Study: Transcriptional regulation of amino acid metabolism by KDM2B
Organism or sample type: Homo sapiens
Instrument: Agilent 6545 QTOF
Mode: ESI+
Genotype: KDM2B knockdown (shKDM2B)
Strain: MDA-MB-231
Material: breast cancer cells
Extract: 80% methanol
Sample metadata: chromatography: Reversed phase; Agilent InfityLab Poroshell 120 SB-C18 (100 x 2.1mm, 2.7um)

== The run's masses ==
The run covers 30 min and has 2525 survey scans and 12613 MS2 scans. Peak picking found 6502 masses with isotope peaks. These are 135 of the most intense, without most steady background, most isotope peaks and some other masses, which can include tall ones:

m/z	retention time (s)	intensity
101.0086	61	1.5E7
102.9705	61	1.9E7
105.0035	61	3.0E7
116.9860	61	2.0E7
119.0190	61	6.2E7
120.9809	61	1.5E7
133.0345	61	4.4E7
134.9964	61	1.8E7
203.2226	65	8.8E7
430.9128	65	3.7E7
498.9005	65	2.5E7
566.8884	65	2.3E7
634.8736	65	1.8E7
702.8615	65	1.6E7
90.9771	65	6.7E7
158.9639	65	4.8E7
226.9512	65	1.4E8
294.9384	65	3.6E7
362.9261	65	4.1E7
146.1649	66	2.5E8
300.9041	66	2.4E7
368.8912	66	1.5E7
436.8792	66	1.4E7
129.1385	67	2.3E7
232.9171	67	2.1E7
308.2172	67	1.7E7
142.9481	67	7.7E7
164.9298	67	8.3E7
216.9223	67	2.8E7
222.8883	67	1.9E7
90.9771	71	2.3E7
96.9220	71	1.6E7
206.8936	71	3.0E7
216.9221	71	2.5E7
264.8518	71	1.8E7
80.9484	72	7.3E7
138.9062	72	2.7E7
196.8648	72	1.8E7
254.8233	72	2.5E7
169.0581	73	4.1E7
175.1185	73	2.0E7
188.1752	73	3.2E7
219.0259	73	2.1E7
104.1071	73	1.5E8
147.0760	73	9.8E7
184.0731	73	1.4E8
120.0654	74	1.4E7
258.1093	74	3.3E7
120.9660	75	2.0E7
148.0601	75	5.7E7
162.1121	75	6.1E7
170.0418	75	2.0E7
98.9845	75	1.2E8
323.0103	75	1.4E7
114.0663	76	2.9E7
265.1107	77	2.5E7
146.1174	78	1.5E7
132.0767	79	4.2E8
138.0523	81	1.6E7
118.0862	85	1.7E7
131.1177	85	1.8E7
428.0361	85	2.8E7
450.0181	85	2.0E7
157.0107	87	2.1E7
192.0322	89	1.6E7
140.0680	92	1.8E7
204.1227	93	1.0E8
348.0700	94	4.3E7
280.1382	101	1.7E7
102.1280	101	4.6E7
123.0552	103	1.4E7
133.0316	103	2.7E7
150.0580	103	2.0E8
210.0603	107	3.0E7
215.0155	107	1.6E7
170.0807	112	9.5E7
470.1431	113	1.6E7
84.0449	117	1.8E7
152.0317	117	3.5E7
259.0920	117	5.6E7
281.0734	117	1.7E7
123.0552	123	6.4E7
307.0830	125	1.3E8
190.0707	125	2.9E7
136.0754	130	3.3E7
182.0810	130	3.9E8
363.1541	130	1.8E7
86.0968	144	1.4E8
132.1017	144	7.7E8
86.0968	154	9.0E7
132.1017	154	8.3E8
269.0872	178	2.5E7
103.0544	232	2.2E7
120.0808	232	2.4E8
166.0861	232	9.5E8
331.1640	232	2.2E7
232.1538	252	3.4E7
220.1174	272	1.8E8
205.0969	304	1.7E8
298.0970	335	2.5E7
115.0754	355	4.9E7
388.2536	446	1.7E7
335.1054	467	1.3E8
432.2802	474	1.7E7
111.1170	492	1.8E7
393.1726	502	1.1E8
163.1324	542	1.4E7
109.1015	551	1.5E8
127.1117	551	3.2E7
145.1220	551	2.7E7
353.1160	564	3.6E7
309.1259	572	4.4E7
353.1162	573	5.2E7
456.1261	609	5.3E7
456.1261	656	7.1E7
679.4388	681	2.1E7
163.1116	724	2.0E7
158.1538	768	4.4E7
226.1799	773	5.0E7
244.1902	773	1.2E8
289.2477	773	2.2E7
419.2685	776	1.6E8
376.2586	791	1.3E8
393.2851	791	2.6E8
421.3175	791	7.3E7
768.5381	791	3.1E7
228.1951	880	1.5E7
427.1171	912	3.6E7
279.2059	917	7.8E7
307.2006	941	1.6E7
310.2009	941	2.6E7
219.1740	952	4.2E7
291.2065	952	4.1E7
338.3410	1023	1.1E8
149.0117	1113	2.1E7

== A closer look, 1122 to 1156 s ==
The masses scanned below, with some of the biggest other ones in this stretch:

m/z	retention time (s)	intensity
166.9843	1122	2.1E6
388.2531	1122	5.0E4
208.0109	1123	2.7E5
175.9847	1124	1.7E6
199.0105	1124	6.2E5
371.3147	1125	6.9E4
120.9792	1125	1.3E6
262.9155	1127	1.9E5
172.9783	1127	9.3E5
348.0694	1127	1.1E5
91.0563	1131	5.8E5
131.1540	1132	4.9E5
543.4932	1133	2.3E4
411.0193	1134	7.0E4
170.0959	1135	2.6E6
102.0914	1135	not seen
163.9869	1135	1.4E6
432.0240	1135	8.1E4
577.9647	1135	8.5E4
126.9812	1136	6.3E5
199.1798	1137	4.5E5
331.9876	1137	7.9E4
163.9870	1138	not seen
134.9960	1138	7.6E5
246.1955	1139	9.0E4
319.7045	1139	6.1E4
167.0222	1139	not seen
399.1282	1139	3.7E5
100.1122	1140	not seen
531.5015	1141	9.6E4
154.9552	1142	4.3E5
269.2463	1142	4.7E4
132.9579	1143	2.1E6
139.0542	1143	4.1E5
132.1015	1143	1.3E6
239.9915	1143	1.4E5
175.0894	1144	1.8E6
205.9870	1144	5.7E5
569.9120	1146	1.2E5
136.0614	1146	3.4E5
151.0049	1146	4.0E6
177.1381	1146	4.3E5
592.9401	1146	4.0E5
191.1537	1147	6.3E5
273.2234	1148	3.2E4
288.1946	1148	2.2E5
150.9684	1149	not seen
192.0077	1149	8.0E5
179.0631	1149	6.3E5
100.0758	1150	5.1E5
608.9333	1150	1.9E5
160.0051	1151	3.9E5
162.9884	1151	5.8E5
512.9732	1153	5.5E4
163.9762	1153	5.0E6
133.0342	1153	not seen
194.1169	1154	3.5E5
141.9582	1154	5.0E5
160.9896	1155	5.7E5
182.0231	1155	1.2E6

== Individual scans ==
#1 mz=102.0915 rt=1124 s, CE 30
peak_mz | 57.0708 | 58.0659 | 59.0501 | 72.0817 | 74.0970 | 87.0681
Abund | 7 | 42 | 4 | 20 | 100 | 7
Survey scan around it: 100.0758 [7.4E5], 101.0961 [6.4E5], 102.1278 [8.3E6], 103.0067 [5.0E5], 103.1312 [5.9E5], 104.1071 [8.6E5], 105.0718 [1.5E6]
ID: The ion is C5H12NO+. (p = 0.94).
Peak assignments:
  57.0708 C4H9+ (loss of CH3NO)
  58.0659 C3H8N+ (loss of C2H4O)
  72.0817 C4H10N+ (loss of CH2O)
  74.0970 C4H12N+ (loss of CO)

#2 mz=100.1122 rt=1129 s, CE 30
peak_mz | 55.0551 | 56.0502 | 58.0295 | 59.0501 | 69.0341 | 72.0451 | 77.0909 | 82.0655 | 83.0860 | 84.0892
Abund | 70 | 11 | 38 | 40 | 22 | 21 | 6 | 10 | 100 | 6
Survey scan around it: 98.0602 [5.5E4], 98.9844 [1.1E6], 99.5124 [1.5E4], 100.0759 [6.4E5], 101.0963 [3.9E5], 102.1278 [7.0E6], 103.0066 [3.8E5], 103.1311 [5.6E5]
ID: Likely formula C6H13N ([M+H]+, ion C6H14N+). (p = 0.94).
Chance of each structure for C6H13N [M+H]+:
  Cyclohexylamine, NC1CCCCC1, p=21%
  something else, p=79%
Peak assignments:
  55.0551 C4H7+ (loss of C2H7N)
  56.0502 C3H6N+ (loss of C3H8)
  83.0860 C6H11+ (loss of NH3)

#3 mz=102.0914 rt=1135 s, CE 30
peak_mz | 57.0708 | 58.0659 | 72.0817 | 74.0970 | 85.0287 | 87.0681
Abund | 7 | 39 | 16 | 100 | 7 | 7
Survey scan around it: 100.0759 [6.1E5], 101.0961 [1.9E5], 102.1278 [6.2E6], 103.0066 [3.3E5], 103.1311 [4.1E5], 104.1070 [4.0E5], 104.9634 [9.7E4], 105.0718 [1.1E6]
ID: The ion is C5H12NO+. (p = 0.94).
Peak assignments:
  57.0708 C4H9+ (loss of CH3NO)
  58.0659 C3H8N+ (loss of C2H4O)
  72.0817 C4H10N+ (loss of CH2O)
  74.0970 C4H12N+ (loss of CO)

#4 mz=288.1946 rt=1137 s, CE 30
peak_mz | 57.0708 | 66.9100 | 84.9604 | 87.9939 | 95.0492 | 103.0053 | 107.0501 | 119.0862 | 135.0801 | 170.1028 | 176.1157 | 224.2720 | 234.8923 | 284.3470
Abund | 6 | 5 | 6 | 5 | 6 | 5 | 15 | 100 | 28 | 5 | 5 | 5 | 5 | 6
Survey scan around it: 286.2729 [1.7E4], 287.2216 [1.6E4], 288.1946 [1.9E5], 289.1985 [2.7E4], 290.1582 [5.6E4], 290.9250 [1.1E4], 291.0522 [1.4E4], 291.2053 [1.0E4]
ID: Likely formula C18H22O2 ([M+NH4]+, ion C18H26NO2+). (p = 0.94). Class: Benzene and substituted derivatives.
Chance of each structure for C18H22O2 [M+NH4]+:
  Dicumyl peroxide, CC(C)(OOC(C)(C)c1ccccc1)c1ccccc1, p=10%
  something else, p=90%
Peak assignments:
  57.0708 C4H9+
  95.0492 C6H7O+
  107.0501 C7H7O+
  119.0862 C9H11+
  135.0801 C9H11O+

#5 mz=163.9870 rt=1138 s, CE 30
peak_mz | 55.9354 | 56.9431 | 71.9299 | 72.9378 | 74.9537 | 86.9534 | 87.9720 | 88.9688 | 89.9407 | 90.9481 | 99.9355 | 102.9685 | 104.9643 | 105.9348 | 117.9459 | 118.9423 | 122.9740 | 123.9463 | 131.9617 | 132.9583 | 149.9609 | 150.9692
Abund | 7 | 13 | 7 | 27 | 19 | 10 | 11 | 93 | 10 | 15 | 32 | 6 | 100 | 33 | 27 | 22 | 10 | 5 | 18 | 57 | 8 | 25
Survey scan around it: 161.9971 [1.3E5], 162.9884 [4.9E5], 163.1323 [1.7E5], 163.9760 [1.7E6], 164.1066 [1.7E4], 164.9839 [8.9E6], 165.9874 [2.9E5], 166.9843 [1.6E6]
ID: Likely inorganic or metal-containing ion. (p = 0.80)

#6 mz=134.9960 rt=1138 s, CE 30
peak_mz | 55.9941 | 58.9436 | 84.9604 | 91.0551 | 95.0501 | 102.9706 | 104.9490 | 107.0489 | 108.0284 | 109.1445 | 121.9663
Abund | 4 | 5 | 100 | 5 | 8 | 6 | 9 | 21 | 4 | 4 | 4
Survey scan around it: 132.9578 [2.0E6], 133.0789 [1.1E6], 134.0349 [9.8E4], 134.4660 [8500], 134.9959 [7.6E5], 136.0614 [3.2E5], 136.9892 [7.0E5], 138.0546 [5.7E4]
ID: Likely inorganic or metal-containing ion. This scan alone may not settle the call. (p = 0.78)

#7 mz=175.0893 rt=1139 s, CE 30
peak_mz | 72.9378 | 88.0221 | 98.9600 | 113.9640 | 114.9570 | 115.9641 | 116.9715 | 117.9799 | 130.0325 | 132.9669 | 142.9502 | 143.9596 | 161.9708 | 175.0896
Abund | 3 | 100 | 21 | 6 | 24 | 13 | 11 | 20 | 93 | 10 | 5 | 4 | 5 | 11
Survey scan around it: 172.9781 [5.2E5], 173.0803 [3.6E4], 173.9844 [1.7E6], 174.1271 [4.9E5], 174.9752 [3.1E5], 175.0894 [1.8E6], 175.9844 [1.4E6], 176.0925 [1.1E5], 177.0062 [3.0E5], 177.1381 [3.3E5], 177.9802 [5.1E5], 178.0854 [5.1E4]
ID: Likely formula C7H14N2OS ([M+H]+, ion C7H15N2OS+). (p = 0.87).
Chance of each structure for C7H14N2OS [M+H]+:
  N,N-dimethylmorpholine-4-carbothioamide, CN(C)C(=S)N1CCOCC1, p=35%
  something else, p=65%
Peak assignments:
  88.0221 C3H6NS+ (loss of C4H9NO)
  130.0325 C5H8NOS+ (loss of C2H7N)
  175.0896 C7H15N2OS+ (precursor)

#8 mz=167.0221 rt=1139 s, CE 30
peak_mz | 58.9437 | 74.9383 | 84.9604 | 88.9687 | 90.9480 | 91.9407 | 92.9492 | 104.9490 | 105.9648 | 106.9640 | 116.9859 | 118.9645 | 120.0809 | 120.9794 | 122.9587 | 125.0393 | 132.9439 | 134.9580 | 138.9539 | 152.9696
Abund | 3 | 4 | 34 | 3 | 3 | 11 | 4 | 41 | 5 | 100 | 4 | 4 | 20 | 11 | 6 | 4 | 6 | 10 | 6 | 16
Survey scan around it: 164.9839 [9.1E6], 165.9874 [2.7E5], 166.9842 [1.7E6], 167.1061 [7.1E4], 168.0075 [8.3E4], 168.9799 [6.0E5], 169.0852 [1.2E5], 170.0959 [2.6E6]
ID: Likely inorganic or metal-containing ion. (p = 0.80)

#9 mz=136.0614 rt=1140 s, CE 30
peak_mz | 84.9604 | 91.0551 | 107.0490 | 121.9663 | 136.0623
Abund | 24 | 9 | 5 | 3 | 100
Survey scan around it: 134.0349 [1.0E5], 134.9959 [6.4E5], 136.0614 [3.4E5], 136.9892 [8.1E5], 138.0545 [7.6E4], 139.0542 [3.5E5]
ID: Ion formula probably C5H6N5+. This scan alone may not settle the call.

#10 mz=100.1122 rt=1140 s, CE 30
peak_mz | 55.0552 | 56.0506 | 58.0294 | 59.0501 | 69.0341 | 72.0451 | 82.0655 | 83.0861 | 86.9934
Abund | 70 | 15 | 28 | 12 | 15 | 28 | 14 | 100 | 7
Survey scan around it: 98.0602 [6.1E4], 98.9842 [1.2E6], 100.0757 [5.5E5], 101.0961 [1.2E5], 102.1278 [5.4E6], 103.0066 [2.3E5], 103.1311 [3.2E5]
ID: Likely formula C6H13N ([M+H]+, ion C6H14N+). (p = 0.95).
Chance of each structure for C6H13N [M+H]+:
  Cyclohexylamine, NC1CCCCC1, p=43%
  something else, p=57%
Peak assignments:
  55.0552 C4H7+ (loss of C2H7N)
  56.0506 C3H6N+ (loss of C3H8)
  83.0861 C6H11+ (loss of NH3)

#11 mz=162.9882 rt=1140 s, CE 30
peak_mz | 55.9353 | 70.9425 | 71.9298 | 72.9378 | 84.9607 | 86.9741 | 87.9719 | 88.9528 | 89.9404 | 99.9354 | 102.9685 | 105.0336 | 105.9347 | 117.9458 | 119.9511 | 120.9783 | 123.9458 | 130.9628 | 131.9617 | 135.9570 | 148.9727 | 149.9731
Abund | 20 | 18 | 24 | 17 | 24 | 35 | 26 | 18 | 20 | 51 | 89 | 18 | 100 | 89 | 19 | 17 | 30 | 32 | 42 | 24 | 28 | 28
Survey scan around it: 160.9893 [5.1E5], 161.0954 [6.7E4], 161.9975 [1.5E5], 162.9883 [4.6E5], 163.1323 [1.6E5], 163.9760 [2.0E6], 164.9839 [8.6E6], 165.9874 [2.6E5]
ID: Likely inorganic or metal-containing ion. (p = 0.80)

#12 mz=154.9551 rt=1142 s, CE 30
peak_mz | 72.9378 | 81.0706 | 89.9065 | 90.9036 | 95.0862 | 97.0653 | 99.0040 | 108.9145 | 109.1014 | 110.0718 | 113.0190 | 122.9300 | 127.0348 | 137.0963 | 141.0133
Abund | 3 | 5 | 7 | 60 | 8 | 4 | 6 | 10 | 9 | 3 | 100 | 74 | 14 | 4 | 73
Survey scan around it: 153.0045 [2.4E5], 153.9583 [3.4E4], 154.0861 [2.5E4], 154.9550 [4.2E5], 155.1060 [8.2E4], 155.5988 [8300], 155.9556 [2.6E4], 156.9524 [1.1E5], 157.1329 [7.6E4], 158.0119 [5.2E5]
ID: Precursor loses CH4O to 122.9300. No confident formula. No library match.

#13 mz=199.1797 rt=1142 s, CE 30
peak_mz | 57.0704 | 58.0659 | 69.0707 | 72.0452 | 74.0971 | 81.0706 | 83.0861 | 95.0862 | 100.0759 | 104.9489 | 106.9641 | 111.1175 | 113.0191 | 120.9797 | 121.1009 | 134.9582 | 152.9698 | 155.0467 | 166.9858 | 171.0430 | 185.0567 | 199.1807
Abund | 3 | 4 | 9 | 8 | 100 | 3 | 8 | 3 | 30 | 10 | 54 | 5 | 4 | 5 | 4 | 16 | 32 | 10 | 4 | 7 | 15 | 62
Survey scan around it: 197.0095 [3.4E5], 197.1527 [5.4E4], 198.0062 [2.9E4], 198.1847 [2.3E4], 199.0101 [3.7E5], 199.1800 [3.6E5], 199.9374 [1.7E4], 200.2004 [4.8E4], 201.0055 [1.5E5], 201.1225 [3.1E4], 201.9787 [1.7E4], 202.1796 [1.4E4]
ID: Ion formula probably C11H23N2O+. This scan alone may not settle the call. The spectrum may be mixed.

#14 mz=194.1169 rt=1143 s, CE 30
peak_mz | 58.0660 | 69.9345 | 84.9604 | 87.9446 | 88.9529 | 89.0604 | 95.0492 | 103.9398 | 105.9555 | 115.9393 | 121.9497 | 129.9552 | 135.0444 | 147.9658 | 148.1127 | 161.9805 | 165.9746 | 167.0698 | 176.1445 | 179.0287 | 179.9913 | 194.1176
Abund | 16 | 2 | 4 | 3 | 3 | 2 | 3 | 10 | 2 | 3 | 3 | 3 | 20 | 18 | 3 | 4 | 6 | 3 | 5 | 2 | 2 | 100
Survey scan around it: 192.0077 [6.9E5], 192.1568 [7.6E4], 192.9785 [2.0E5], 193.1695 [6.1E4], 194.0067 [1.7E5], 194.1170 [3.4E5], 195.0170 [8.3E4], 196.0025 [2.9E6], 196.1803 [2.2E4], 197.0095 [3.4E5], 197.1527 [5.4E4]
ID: The ion is C11H16NO2+. This scan alone may not settle the call.

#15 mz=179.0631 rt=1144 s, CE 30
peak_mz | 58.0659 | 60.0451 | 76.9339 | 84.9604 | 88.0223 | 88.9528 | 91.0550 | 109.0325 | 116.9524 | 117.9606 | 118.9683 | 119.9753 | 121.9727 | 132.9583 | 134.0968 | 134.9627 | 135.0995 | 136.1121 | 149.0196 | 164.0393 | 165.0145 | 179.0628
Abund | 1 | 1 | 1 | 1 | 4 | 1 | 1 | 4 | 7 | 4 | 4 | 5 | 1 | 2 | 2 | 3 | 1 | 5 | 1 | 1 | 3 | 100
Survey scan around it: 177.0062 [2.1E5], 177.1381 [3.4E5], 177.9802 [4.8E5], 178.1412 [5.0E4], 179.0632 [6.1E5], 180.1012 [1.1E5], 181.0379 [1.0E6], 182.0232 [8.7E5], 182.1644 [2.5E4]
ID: Low-mass fragments fit 91.0550 C7H7+. Often a marker: 91.0550 (benzyl or tropylium); isomers are possible. No confident formula. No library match.

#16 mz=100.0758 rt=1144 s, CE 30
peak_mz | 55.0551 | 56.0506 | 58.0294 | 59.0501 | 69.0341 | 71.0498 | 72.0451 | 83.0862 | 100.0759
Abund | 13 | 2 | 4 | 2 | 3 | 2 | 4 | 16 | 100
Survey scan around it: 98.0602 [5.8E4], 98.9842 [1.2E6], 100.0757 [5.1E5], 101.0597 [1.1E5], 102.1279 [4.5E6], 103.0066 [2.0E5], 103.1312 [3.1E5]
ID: Ion formula probably C5H10NO+. (p = 0.85).
Peak assignments:
  55.0551 C4H7+ (loss of CH3NO)
  56.0506 C3H6N+ (loss of C2H4O)
  58.0294 C2H4NO+ (loss of C3H6)
  59.0501 C3H7O+ (loss of C2H3N)
  69.0341 C4H5O+ (loss of CH5N)
  71.0498 C4H7O+ (loss of CH3N)
  72.0451 C3H6NO+ (loss of C2H4)
  100.0759 C5H10NO+ (precursor)

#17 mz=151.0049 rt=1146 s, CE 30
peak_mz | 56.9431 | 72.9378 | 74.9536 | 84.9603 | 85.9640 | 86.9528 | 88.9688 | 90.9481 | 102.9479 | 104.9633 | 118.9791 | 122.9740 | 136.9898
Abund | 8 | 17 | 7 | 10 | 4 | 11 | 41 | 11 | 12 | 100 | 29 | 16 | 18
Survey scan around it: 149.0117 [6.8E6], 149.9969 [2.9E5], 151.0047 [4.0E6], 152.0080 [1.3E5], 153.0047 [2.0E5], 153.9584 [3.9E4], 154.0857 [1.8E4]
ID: Likely inorganic or metal-containing ion. (p = 0.80)

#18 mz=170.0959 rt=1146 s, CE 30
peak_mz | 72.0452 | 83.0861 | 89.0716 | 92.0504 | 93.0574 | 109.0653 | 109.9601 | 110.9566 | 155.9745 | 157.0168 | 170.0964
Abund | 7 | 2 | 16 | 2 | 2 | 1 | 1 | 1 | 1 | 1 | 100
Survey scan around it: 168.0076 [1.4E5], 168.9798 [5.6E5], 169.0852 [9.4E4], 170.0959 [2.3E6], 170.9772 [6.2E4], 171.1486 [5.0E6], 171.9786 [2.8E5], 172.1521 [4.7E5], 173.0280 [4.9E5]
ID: The ion is C12H12N+.

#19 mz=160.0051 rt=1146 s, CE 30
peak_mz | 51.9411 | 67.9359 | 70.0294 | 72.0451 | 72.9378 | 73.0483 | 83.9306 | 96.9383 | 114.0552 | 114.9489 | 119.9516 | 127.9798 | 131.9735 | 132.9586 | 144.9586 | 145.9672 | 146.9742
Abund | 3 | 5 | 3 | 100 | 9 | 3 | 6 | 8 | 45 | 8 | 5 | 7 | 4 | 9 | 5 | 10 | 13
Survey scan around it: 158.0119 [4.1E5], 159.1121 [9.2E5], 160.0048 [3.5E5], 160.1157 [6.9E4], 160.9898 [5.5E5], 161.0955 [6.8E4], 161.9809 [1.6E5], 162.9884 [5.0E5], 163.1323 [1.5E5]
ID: Likely inorganic or metal-containing ion. (p = 0.80)

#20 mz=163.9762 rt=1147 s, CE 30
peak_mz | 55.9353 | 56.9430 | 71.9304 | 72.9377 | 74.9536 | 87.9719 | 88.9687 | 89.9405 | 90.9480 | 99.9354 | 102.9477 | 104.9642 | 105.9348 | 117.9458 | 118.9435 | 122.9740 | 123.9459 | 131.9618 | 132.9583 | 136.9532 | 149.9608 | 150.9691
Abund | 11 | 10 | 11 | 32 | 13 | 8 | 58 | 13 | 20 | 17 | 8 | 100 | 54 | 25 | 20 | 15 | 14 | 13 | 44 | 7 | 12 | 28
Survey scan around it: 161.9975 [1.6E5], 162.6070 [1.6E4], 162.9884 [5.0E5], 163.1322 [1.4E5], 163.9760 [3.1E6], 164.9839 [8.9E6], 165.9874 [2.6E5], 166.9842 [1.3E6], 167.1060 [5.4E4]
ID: Likely inorganic or metal-containing ion. (p = 0.80)

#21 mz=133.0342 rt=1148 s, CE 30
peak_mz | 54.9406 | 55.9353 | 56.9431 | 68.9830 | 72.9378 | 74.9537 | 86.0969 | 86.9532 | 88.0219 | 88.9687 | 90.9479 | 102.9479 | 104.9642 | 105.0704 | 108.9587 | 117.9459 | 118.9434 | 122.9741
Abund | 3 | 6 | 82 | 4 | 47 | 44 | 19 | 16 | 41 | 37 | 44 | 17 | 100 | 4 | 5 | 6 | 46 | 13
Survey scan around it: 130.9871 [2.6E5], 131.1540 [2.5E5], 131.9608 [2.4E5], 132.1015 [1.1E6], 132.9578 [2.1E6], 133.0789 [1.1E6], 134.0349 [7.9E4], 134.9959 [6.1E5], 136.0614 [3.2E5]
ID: Likely inorganic or metal-containing ion. (p = 0.80)

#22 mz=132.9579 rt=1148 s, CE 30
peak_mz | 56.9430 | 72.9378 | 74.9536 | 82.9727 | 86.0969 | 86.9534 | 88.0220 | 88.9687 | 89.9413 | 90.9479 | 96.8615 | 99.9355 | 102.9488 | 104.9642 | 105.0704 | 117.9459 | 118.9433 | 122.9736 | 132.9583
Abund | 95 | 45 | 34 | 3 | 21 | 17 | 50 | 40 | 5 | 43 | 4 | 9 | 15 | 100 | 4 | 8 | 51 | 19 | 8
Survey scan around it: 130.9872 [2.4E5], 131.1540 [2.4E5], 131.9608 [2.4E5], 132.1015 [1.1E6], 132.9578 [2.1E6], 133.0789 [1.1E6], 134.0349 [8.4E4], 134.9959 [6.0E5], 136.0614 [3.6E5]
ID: Likely inorganic or metal-containing ion. (p = 0.80)

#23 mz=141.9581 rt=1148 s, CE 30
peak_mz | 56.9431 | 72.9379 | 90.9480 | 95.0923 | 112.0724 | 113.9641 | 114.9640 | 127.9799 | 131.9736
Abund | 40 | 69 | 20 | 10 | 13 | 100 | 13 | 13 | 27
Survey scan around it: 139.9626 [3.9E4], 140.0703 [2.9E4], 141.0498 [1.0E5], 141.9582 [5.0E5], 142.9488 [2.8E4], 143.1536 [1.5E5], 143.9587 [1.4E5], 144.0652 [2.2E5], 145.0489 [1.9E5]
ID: Likely inorganic or metal-containing ion. (p = 0.80)

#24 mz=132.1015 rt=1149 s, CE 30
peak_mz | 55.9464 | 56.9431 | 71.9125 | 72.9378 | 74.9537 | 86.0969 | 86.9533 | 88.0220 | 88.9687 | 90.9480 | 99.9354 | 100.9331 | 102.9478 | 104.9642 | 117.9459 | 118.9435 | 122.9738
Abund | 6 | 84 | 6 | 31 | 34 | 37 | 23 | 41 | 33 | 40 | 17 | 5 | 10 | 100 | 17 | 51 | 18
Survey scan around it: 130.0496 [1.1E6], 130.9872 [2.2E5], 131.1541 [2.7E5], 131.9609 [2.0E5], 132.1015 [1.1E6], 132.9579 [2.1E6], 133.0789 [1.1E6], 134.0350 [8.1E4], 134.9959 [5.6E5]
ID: The ion is C6H14NO2+. Some main peaks are unassigned, so the spectrum may be mixed.

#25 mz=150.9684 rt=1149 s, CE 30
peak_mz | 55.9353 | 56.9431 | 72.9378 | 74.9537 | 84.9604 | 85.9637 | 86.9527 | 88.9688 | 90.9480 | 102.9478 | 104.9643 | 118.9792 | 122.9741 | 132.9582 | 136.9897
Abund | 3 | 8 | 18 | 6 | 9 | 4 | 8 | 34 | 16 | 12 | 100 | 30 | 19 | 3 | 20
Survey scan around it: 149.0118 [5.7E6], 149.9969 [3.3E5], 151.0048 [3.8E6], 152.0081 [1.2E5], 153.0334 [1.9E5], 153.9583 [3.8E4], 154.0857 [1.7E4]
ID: Likely inorganic or metal-containing ion. (p = 0.80)

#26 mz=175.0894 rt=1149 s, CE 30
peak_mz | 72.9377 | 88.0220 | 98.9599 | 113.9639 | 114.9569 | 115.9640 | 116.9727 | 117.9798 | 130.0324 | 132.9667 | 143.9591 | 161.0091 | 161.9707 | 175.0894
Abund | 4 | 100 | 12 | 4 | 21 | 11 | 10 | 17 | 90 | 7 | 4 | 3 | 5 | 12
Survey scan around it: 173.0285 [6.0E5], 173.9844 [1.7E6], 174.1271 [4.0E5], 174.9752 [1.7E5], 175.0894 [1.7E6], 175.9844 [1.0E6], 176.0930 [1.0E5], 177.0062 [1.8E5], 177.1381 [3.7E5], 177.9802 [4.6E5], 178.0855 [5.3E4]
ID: Likely formula C7H14N2OS ([M+H]+, ion C7H15N2OS+). (p = 0.88).
Chance of each structure for C7H14N2OS [M+H]+:
  N,N-dimethylmorpholine-4-carbothioamide, CN(C)C(=S)N1CCOCC1, p=35%
  something else, p=65%
Peak assignments:
  88.0220 C3H6NS+ (loss of C4H9NO)
  130.0324 C5H8NOS+ (loss of C2H7N)
  175.0894 C7H15N2OS+ (precursor)

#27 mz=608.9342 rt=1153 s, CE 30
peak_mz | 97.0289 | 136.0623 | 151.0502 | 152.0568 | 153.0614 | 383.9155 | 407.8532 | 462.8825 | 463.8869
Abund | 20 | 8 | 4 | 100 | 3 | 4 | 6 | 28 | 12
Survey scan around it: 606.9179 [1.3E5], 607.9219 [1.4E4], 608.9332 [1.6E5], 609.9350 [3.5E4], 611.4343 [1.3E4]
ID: Low-mass fragments fit 136.0623 C5H6N5+, 97.0289 C5H5O2+. No confident formula. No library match.

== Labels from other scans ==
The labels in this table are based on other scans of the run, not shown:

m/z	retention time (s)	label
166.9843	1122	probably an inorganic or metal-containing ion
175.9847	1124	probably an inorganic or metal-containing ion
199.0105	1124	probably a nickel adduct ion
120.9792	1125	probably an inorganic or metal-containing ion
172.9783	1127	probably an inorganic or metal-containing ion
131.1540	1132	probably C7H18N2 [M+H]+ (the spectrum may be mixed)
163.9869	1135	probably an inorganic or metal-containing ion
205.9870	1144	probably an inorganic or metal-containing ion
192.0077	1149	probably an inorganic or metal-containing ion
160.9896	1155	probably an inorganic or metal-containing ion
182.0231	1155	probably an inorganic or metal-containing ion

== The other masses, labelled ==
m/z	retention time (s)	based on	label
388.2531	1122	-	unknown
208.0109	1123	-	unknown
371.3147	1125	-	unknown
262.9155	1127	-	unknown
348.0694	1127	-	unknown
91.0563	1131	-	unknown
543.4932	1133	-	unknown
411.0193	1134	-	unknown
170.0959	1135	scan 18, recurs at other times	probably C12H12N+ (perhaps background, or a peak's tail)
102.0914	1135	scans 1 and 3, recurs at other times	C5H12NO+ (not in the survey scan, so doubtful) (perhaps background, or a peak's tail)
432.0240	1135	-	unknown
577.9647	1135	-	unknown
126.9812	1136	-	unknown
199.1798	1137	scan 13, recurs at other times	tentatively C11H23N2O+ (the spectrum may be mixed) (perhaps background, or a peak's tail)
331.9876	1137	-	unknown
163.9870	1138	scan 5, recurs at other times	probably an inorganic or metal-containing ion (not in the survey scan, so doubtful) (perhaps background, or a peak's tail)
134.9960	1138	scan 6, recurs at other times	probably an inorganic or metal-containing ion (perhaps background, or a peak's tail)
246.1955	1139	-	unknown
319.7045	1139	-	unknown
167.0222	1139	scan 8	probably an inorganic or metal-containing ion (not in the survey scan, so doubtful)
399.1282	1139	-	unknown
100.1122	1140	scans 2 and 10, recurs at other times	probably C6H13N [M+H]+ (not in the survey scan, so doubtful) (perhaps background, or a peak's tail)
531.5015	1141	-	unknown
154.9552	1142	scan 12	unknown
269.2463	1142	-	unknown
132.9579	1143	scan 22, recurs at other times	probably an inorganic or metal-containing ion (perhaps background, or a peak's tail)
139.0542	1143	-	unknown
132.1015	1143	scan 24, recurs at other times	probably C6H14NO2+ (the spectrum may be mixed) (perhaps background, or a peak's tail)
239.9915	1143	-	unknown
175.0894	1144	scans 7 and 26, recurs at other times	probably C7H14N2OS [M+H]+ (perhaps background, or a peak's tail)
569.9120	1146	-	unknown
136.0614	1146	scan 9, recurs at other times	tentatively C5H6N5+ (perhaps background, or a peak's tail)
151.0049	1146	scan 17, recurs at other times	probably an inorganic or metal-containing ion (perhaps background, or a peak's tail)
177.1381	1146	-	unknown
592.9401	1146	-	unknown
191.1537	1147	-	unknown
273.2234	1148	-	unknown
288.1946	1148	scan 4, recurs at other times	probably C18H22O2 [M+NH4]+ (perhaps background, or a peak's tail)
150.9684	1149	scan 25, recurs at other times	probably an inorganic or metal-containing ion (not in the survey scan, so doubtful) (perhaps background, or a peak's tail)
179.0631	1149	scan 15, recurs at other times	unknown (perhaps background, or a peak's tail)
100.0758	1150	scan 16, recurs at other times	tentatively C5H10NO+ (perhaps background, or a peak's tail)
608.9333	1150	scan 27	unknown
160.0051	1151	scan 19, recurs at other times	probably an inorganic or metal-containing ion (perhaps background, or a peak's tail)
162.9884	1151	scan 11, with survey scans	probably an isotope peak of 160.9896
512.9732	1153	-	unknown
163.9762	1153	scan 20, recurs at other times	probably an inorganic or metal-containing ion (perhaps background, or a peak's tail)
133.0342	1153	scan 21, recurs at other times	probably an inorganic or metal-containing ion (not in the survey scan, so doubtful) (perhaps background, or a peak's tail)
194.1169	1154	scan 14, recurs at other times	probably C11H16NO2+ (perhaps background, or a peak's tail)
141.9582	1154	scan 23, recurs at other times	probably an inorganic or metal-containing ion (perhaps background, or a peak's tail)